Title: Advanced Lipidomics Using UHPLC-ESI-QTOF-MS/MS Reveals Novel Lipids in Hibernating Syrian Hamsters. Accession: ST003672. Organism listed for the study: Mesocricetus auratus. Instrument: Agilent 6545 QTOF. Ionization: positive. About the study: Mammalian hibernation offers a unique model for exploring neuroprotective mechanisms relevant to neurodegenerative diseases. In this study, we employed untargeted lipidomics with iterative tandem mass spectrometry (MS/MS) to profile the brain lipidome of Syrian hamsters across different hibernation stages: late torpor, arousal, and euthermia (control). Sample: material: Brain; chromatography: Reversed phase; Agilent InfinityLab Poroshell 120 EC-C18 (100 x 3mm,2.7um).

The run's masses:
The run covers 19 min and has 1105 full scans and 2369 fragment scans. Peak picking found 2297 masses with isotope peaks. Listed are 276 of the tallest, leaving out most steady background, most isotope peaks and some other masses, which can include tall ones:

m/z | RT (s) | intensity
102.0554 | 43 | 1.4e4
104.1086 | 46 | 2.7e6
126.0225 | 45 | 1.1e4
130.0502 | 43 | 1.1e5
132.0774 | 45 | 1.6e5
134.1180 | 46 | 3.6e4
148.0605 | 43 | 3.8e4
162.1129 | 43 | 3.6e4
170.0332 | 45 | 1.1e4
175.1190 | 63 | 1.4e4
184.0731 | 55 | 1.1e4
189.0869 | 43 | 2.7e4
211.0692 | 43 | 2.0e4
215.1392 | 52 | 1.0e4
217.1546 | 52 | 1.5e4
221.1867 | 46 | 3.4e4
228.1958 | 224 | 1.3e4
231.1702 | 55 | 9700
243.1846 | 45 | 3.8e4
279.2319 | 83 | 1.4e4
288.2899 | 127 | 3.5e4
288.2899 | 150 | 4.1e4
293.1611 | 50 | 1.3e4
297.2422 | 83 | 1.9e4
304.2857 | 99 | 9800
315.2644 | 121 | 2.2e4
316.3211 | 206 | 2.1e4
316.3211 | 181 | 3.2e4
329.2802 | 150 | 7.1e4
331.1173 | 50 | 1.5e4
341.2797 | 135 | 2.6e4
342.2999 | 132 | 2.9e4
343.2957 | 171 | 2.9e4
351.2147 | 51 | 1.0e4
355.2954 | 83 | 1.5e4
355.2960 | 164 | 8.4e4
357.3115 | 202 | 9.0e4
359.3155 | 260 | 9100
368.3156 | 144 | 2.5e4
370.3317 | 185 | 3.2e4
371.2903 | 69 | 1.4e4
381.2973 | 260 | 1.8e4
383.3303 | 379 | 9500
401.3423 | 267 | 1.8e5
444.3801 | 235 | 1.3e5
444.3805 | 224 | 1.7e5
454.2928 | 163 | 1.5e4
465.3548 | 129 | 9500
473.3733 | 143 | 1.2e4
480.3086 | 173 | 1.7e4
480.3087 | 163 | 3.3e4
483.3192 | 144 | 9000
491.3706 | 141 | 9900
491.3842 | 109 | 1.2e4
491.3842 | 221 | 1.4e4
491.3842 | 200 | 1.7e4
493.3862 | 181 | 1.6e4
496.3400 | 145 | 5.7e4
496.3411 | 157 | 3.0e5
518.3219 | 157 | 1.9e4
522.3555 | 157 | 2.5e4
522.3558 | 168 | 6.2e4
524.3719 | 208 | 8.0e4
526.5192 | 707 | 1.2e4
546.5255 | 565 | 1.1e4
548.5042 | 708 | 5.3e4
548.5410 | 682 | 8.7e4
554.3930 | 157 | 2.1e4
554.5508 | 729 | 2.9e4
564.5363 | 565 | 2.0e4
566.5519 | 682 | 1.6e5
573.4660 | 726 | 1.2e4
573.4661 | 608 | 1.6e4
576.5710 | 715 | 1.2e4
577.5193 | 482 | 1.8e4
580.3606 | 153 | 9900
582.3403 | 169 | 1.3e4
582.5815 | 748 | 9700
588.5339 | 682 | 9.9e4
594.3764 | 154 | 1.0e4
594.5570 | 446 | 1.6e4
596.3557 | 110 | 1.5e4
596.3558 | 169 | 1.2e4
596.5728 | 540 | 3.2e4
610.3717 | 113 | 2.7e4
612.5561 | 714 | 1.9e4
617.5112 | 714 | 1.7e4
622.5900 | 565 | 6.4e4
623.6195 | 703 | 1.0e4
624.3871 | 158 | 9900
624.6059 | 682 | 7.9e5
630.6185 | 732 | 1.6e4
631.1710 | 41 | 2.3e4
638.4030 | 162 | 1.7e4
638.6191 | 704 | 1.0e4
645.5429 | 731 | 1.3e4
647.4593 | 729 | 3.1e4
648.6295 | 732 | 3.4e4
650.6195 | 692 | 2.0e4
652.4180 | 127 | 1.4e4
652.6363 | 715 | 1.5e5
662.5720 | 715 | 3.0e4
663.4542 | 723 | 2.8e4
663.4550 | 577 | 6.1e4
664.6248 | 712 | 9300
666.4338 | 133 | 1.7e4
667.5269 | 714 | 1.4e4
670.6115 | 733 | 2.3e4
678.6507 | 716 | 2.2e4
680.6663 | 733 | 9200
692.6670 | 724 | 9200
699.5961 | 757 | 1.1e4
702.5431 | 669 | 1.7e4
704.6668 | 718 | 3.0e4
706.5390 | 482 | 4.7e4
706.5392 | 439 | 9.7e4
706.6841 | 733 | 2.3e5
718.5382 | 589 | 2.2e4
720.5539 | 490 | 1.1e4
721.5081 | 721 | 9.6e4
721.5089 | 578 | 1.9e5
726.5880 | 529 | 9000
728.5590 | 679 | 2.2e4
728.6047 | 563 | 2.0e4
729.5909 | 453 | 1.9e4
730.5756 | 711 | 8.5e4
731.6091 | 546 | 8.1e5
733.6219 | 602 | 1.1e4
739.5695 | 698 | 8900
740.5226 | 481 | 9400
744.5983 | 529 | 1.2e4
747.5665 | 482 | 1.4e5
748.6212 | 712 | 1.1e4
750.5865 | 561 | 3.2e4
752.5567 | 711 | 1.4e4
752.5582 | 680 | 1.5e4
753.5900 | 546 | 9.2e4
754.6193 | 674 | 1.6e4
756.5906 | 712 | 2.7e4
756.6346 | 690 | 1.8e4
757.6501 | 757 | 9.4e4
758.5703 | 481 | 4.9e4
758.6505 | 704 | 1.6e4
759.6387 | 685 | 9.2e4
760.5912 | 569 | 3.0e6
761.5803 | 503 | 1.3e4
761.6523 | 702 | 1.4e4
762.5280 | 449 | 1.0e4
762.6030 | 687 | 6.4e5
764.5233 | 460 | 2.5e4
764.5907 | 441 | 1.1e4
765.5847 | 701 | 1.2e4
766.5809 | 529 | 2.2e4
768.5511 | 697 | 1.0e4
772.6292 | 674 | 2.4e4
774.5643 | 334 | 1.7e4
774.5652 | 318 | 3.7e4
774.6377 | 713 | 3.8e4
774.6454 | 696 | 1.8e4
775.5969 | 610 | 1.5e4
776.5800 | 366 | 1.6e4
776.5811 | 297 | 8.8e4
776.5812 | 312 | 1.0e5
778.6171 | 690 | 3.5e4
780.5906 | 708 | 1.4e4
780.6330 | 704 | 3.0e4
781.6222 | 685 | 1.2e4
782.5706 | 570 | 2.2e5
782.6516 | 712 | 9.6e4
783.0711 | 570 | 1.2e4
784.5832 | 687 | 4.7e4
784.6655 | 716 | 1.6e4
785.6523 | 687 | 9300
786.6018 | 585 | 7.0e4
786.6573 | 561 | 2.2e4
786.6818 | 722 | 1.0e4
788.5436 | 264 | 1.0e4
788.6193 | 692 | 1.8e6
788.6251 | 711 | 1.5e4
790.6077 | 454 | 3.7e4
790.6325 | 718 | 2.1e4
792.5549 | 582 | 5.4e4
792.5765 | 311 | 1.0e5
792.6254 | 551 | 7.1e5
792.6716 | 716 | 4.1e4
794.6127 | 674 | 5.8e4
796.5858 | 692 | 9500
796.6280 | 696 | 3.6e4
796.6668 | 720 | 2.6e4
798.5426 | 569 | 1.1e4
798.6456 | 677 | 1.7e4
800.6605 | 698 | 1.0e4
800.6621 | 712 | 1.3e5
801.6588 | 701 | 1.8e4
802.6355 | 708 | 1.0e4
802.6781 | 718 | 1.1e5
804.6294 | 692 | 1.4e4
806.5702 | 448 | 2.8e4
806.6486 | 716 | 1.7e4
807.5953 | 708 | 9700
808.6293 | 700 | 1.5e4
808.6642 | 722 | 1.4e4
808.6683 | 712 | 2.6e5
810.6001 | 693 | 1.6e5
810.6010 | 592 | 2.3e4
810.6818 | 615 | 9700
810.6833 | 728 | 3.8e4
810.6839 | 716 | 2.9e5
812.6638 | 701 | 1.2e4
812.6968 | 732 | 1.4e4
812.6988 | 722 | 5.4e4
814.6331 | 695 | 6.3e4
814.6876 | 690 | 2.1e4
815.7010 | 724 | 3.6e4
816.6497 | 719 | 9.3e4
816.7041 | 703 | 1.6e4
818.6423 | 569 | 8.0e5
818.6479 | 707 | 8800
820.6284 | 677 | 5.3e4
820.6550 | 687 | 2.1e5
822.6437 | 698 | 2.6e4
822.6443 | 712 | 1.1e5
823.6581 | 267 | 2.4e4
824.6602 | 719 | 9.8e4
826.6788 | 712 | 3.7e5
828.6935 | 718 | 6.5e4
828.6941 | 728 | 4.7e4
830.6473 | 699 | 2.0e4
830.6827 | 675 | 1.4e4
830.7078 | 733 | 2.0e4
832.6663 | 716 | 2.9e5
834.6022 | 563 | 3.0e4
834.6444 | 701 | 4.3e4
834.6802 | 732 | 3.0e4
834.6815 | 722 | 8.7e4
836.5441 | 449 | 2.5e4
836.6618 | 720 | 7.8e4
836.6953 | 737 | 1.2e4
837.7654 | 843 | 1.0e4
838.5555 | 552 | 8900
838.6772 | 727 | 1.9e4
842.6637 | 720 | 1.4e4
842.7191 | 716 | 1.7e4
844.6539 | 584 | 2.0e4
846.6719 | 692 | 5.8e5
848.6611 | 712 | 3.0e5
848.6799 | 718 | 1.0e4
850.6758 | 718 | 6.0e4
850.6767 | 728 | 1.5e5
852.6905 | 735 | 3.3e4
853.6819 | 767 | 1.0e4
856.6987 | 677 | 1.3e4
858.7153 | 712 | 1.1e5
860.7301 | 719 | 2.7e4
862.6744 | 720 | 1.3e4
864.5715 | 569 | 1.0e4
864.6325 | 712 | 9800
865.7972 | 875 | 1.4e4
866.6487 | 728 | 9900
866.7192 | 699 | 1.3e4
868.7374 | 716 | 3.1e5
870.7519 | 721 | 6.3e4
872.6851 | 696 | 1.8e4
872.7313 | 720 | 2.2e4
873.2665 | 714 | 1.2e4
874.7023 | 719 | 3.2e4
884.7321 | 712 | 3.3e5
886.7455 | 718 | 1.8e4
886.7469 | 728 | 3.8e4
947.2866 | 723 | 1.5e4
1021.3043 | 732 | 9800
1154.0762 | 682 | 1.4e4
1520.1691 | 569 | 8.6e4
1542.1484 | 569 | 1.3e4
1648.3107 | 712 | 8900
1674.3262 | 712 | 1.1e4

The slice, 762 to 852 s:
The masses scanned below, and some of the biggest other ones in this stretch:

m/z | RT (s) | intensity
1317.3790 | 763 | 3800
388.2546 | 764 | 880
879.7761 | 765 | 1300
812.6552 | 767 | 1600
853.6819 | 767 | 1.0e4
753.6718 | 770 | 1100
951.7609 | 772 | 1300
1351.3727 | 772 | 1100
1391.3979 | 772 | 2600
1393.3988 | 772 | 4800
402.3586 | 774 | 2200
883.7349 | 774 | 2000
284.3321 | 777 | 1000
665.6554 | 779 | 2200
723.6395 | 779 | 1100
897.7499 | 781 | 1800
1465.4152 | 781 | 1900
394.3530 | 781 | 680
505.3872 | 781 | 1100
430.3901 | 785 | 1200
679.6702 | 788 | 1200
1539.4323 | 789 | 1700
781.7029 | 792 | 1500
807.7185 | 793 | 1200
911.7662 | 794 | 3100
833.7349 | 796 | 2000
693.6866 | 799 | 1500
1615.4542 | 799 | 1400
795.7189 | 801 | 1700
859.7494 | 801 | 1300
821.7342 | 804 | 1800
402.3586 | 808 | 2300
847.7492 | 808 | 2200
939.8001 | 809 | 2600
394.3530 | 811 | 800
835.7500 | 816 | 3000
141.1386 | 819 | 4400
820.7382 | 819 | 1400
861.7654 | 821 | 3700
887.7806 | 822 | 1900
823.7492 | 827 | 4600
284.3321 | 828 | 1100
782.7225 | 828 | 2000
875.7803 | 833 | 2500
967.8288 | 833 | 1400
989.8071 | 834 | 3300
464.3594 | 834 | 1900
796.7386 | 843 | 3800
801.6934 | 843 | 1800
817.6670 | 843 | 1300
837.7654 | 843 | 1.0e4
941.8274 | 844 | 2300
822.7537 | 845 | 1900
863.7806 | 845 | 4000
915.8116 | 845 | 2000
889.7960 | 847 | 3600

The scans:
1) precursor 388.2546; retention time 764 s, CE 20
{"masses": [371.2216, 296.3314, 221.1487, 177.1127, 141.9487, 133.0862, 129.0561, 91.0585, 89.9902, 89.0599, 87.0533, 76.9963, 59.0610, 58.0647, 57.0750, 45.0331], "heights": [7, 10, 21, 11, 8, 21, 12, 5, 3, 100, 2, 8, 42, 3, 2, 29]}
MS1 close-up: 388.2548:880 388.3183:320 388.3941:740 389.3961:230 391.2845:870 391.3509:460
Ion formula probably C16H38NO9+. This spectrum alone may not be enough to confirm it. Estimated probability 0.68. The spectrum may be mixed.
Candidates for C16H34O9 [M+NH4]+, with the chance of each:
  Octaethylene glycol, OCCOCCOCCOCCOCCOCCOCCOCCO (0.34)
  none of these (0.66)
Fragment ions:
  m/z 45.0331 C2H5O+
  m/z 89.0599 C4H9O2+
  m/z 133.0862 C6H13O3+
  m/z 177.1127 C8H17O4+

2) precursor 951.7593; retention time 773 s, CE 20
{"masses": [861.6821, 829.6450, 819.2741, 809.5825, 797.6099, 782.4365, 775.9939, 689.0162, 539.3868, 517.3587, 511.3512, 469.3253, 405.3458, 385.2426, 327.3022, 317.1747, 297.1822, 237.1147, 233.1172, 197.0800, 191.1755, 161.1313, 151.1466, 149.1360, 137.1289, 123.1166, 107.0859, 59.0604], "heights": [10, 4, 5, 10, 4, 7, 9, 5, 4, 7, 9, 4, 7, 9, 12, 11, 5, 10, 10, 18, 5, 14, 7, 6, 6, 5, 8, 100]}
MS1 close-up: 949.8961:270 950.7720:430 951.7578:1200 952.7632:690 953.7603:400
Small ions: 107.0859 C8H11+, 59.0604 C2H7N2+.

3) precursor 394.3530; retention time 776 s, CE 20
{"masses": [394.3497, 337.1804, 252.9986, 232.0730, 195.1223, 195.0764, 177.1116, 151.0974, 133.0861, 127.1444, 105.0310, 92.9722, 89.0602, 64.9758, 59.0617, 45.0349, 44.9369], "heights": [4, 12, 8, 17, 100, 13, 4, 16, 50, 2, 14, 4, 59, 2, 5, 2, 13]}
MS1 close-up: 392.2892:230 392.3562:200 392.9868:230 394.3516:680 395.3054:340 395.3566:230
Small ions: 151.0974 C7H11N4+, 133.0861 C6H13O3+, 89.0602 C4H9O2+. Often a marker: 133.0861 (polyethylene glycol unit), 89.0602 (polyethylene glycol unit); isomers are possible.

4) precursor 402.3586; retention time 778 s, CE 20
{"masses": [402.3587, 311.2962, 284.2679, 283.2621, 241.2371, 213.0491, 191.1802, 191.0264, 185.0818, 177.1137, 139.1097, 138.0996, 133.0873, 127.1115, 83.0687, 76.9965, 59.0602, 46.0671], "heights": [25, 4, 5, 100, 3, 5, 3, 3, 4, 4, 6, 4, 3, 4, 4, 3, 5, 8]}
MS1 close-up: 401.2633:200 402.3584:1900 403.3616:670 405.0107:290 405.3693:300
Ion formula probably C23H48NO4+. Estimated probability 0.53.
Fragment ions:
  m/z 127.1115 C8H15O+
  m/z 283.2621 C18H35O2+
  m/z 402.3587 C23H48NO4+ (precursor)

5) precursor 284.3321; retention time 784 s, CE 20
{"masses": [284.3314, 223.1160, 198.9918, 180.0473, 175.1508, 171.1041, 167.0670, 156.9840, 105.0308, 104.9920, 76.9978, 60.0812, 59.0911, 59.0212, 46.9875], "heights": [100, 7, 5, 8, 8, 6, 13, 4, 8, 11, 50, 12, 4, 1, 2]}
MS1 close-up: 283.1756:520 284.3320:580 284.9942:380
Ion formula probably C19H42N+.

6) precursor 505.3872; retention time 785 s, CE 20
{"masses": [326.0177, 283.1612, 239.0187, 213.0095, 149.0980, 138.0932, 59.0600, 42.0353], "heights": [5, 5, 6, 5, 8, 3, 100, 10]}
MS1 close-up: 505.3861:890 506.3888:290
Ion formula probably C26H53N2O7+. This ion alone may not settle the call. Estimated probability 0.73.
Fragment ions:
  m/z 59.0600 C2H7N2+

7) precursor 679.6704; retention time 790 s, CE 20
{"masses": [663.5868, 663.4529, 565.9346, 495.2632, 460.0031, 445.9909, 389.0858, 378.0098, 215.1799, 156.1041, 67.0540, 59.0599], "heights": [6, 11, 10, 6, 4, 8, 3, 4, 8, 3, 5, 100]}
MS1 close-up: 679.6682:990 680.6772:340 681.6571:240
Small ions: 67.0540 C5H7+, 59.0599 C2H7N2+. Ranked ion formulas (unconfirmed): C43H87N2O3+, score 0.12.

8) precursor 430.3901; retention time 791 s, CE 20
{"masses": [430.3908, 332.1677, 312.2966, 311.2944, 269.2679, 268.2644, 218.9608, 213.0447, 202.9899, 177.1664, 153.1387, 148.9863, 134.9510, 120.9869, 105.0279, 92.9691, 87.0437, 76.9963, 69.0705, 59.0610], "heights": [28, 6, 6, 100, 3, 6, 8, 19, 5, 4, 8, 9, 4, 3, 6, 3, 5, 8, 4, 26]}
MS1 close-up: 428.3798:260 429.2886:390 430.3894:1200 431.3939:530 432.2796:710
Small ions: 153.1387 C9H17N2+. Ranked ion formulas (unconfirmed): C25H52NO4+, score 0.10.

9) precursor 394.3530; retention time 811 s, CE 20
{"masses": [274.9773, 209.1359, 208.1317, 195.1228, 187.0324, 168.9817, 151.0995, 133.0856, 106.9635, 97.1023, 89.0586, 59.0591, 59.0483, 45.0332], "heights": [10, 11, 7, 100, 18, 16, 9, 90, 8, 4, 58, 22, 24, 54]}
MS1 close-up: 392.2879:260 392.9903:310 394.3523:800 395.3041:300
Small ions: 133.0856 C6H13O3+, 45.0332 C2H5O+. Often a marker: 133.0856 (polyethylene glycol unit); isomers are possible.

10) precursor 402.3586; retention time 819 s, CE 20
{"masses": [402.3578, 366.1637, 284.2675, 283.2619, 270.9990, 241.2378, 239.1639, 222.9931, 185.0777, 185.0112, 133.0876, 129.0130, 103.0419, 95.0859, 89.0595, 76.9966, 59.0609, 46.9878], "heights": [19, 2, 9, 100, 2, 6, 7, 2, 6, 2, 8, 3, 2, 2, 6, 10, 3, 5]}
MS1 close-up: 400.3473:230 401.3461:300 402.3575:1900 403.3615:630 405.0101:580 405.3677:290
Small ions: 89.0595 C4H9O2+. Ranked ion formulas (unconfirmed): C23H48NO4+, score 0.53.

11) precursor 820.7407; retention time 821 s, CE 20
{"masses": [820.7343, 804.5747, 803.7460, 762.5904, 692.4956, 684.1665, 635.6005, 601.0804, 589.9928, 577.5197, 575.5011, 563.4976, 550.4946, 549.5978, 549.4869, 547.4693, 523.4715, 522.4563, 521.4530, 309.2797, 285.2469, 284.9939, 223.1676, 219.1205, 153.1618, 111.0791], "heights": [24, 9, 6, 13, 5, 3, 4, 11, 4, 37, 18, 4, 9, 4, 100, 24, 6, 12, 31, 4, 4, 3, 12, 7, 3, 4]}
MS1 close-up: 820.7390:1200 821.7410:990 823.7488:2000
[M+NH4]+ of TG 48:2, C51H94O6 (rule-based lipid annotation).
Fragment ions:
  m/z 309.2797 C20H37O2+
  m/z 523.4715 C33H63O4+
  m/z 549.4869 C35H65O4+
  m/z 575.5011 C37H67O4+
  m/z 577.5197 C37H69O4+
  m/z 820.7343 C51H98NO6+ (precursor)

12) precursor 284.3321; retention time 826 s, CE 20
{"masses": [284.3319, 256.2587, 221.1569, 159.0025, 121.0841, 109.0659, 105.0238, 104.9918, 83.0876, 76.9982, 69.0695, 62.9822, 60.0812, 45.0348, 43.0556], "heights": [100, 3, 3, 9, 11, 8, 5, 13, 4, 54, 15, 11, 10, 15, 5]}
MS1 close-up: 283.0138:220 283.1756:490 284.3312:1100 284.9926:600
Ion formula probably C19H42N+. This scan alone may not settle the call.

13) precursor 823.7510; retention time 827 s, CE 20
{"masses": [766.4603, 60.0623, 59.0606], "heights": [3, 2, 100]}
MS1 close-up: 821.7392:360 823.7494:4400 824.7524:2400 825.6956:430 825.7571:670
Ion formula probably C50H99N2O6+. This ion alone may not settle the call. Estimated probability 0.81.
Fragment ions:
  m/z 59.0606 C2H7N2+

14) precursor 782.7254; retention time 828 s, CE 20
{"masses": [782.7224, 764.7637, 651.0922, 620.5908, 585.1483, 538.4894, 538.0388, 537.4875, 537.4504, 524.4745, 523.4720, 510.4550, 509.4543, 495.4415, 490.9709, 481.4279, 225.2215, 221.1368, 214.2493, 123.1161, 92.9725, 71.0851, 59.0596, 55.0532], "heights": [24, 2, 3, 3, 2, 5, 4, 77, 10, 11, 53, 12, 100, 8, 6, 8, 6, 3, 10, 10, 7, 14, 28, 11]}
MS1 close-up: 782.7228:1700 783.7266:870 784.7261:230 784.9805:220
[M+NH4]+ of TG 45:0, C48H92O6 (rule-based lipid annotation). Only the total of carbons and double bonds is known.
Fragment ions:
  m/z 71.0851 C5H11+
  m/z 123.1161 C9H15+
  m/z 225.2215 C15H29O+
  m/z 495.4415 C31H59O4+
  m/z 509.4543 C32H61O4+
  m/z 523.4720 C33H63O4+
  m/z 537.4875 C34H65O4+
  m/z 782.7224 C48H96NO6+ (precursor)

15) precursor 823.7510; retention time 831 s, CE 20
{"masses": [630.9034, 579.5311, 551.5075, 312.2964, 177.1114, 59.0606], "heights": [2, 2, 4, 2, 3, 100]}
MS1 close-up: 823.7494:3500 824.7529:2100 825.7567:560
Composition C50H99N2O6+; not identified further. This ion alone may not settle the call. Estimated probability 0.91.
Fragment ions:
  m/z 59.0606 C2H7N2+

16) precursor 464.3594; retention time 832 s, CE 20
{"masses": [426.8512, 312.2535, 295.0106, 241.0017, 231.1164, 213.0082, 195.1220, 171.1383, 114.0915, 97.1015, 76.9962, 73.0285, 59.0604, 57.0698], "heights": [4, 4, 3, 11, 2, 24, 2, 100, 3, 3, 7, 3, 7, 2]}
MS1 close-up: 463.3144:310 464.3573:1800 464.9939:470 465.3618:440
Tentatively Tetraethylene glycol di(2-ethylhexanoate), CCCCC(CC)C(=O)OCCOCCOCCOCCOC(=O)C(CC)CCCC (C24H46O7, [M+NH4]+). Estimated probability 0.65.
Candidates for C24H46O7 [M+NH4]+, with the chance of each:
  Tetraethylene glycol di(2-ethylhexanoate), CCCCC(CC)C(=O)OCCOCCOCCOCCOC(=O)C(CC)CCCC (0.65)
  2-[2-[2-(2-octanoyloxyethoxy)ethoxy]ethoxy]ethyl octanoate, CCCCCCCC(=O)OCCOCCOCCOCCOC(=O)CCCCCCC (0.04)
  CCCCCCCC(=O)OCCOCCOCCOCCOC(=O)C(CC)CCCC (0.03)
  none of these (0.28)
Fragment ions:
  m/z 171.1383 C10H19O2+

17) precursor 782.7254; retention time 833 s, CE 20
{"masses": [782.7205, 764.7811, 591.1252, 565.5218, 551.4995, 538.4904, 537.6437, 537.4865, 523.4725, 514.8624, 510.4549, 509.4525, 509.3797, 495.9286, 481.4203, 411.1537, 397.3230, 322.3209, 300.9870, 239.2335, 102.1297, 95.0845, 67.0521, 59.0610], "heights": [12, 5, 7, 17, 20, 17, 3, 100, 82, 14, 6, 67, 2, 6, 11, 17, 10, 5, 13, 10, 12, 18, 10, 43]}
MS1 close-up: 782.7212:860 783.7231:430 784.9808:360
Level 4: C48H96NO6+.
Fragment ions:
  m/z 95.0845 C7H11+
  m/z 523.4725 C33H63O4+
  m/z 537.4865 C34H65O4+
  m/z 782.7205 C48H96NO6+ (precursor)

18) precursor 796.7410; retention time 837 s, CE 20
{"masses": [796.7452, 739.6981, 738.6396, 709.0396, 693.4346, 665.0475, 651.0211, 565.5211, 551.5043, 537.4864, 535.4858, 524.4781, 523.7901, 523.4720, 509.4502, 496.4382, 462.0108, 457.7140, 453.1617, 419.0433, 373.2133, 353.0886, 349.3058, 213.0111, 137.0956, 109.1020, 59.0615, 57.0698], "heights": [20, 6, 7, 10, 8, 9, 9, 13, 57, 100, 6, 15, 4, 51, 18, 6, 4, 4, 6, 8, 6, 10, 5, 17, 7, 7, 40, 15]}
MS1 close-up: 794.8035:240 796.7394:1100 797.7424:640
Lipid: TG 46:0 (C49H94O6, [M+NH4]+).
Fragment ions:
  m/z 57.0698 C4H9+
  m/z 109.1020 C8H13+
  m/z 137.0956 C9H13O+
  m/z 523.4720 C33H63O4+
  m/z 537.4864 C34H65O4+
  m/z 551.5043 C35H67O4+
  m/z 796.7452 C49H98NO6+ (precursor)

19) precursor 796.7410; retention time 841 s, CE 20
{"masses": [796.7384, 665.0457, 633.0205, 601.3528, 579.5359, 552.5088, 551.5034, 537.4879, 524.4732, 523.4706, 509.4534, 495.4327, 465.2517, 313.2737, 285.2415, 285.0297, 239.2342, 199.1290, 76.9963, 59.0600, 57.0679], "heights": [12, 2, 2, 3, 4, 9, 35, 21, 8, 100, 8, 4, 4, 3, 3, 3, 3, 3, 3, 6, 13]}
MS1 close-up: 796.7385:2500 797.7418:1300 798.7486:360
triacylglycerol; TG 46:0; C49H94O6; [M+NH4]+.
Fragment ions:
  m/z 523.4706 C33H63O4+
  m/z 537.4879 C34H65O4+
  m/z 551.5034 C35H67O4+
  m/z 796.7384 C49H98NO6+ (precursor)

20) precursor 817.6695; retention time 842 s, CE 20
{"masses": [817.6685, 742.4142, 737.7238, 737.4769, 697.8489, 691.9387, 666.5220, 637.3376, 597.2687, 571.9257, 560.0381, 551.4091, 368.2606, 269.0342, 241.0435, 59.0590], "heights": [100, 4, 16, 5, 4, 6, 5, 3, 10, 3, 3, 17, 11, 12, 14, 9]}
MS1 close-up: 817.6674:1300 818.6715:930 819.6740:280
Appears at about the same time as scan 18, and the two masses fit one molecule, C49H94O6, as [M+NH4]+ there and [M+K]+ here. The ion is then C49H94KO6+.

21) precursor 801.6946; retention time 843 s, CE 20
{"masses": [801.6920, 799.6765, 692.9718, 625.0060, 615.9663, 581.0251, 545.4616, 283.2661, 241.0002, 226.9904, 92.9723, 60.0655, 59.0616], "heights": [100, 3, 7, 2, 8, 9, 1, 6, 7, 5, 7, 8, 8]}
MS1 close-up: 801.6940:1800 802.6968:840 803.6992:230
Elutes with scan 18, and together they fit one molecule, C49H94O6, as [M+NH4]+ there and [M+Na]+ here. The ion is then C49H94NaO6+.

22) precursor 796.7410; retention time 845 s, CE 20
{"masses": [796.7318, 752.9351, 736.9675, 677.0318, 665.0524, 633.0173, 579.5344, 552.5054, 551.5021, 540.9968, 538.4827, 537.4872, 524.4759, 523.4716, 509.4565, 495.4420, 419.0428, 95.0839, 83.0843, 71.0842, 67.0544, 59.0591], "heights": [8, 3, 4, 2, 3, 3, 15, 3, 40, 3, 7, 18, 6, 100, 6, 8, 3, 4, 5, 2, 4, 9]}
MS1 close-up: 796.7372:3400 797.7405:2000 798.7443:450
Lipid: TG 46:0 (C49H94O6, [M+NH4]+).
Fragment ions:
  m/z 67.0544 C5H7+
  m/z 495.4420 C31H59O4+
  m/z 509.4565 C32H61O4+
  m/z 523.4716 C33H63O4+
  m/z 537.4872 C34H65O4+
  m/z 538.4827 C33H64NO4+
  m/z 551.5021 C35H67O4+
  m/z 579.5344 C37H71O4+
  m/z 796.7318 C49H98NO6+ (precursor)

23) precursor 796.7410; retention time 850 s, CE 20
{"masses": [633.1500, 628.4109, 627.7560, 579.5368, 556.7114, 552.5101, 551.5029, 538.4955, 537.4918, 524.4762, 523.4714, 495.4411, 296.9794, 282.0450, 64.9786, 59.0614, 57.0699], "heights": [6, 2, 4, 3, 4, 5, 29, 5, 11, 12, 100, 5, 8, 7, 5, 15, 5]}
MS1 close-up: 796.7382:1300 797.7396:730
Level 3: TG 46:0 | C49H94O6 | [M+NH4]+.
Fragment ions:
  m/z 57.0699 C4H9+
  m/z 495.4411 C31H59O4+
  m/z 523.4714 C33H63O4+
  m/z 551.5029 C35H67O4+

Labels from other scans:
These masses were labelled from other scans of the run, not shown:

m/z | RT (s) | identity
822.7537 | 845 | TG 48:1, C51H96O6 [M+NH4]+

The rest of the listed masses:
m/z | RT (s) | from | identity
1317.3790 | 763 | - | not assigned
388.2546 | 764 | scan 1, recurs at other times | tentatively C16H38NO9+ (the spectrum may be mixed) (perhaps background, or a peak's tail)
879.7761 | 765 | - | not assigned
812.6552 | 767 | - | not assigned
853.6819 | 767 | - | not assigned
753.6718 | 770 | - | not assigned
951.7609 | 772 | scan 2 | not assigned
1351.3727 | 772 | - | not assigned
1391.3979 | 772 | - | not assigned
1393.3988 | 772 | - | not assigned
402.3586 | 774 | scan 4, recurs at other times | tentatively C23H48NO4+ (perhaps background, or a peak's tail)
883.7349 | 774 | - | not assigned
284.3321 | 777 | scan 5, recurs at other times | tentatively C19H42N+ (perhaps background, or a peak's tail)
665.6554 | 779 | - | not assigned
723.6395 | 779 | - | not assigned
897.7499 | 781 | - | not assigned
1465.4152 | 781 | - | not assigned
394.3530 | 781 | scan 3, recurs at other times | not assigned (perhaps background, or a peak's tail)
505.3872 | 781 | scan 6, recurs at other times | tentatively C26H53N2O7+ (perhaps background, or a peak's tail)
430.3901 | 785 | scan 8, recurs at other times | not assigned (perhaps background, or a peak's tail)
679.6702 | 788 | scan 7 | not assigned
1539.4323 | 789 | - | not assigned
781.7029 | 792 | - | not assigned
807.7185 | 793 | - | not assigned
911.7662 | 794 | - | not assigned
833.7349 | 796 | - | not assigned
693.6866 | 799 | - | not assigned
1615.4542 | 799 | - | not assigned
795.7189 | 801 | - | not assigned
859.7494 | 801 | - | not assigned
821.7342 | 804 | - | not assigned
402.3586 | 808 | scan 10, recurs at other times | not assigned (perhaps background, or a peak's tail)
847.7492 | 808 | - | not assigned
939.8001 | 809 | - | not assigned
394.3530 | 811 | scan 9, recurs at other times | not assigned (perhaps background, or a peak's tail)
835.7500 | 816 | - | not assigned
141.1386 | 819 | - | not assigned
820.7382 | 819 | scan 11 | TG 48:2, C51H94O6 [M+NH4]+
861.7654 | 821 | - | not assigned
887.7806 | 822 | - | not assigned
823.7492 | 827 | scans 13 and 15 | tentatively C50H99N2O6+
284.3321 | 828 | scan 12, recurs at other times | tentatively C19H42N+ (perhaps background, or a peak's tail)
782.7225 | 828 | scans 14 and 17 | TG 45:0, C48H92O6 [M+NH4]+
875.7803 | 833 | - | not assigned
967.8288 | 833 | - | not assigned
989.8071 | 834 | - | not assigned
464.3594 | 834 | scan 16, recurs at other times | tentatively Tetraethylene glycol di(2-ethylhexanoate), C24H46O7 [M+NH4]+, usually a lab contaminant (perhaps background, or a peak's tail)
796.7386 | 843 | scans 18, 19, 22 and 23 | TG 46:0, C49H94O6 [M+NH4]+
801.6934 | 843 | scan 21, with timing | probably [M+Na]+ of the molecule that gives 796.7386 (TG 46:0)
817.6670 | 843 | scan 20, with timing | probably [M+K]+ of the molecule that gives 796.7386 (TG 46:0)
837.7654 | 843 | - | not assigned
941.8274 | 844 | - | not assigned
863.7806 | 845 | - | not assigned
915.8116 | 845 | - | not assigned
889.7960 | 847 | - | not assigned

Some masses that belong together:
- At 843 s, 3 masses probably come from one molecule, TG 46:0 (C49H94O6): 796.7386 [M+NH4]+, 801.6934 [M+Na]+ and 817.6670 [M+K]+.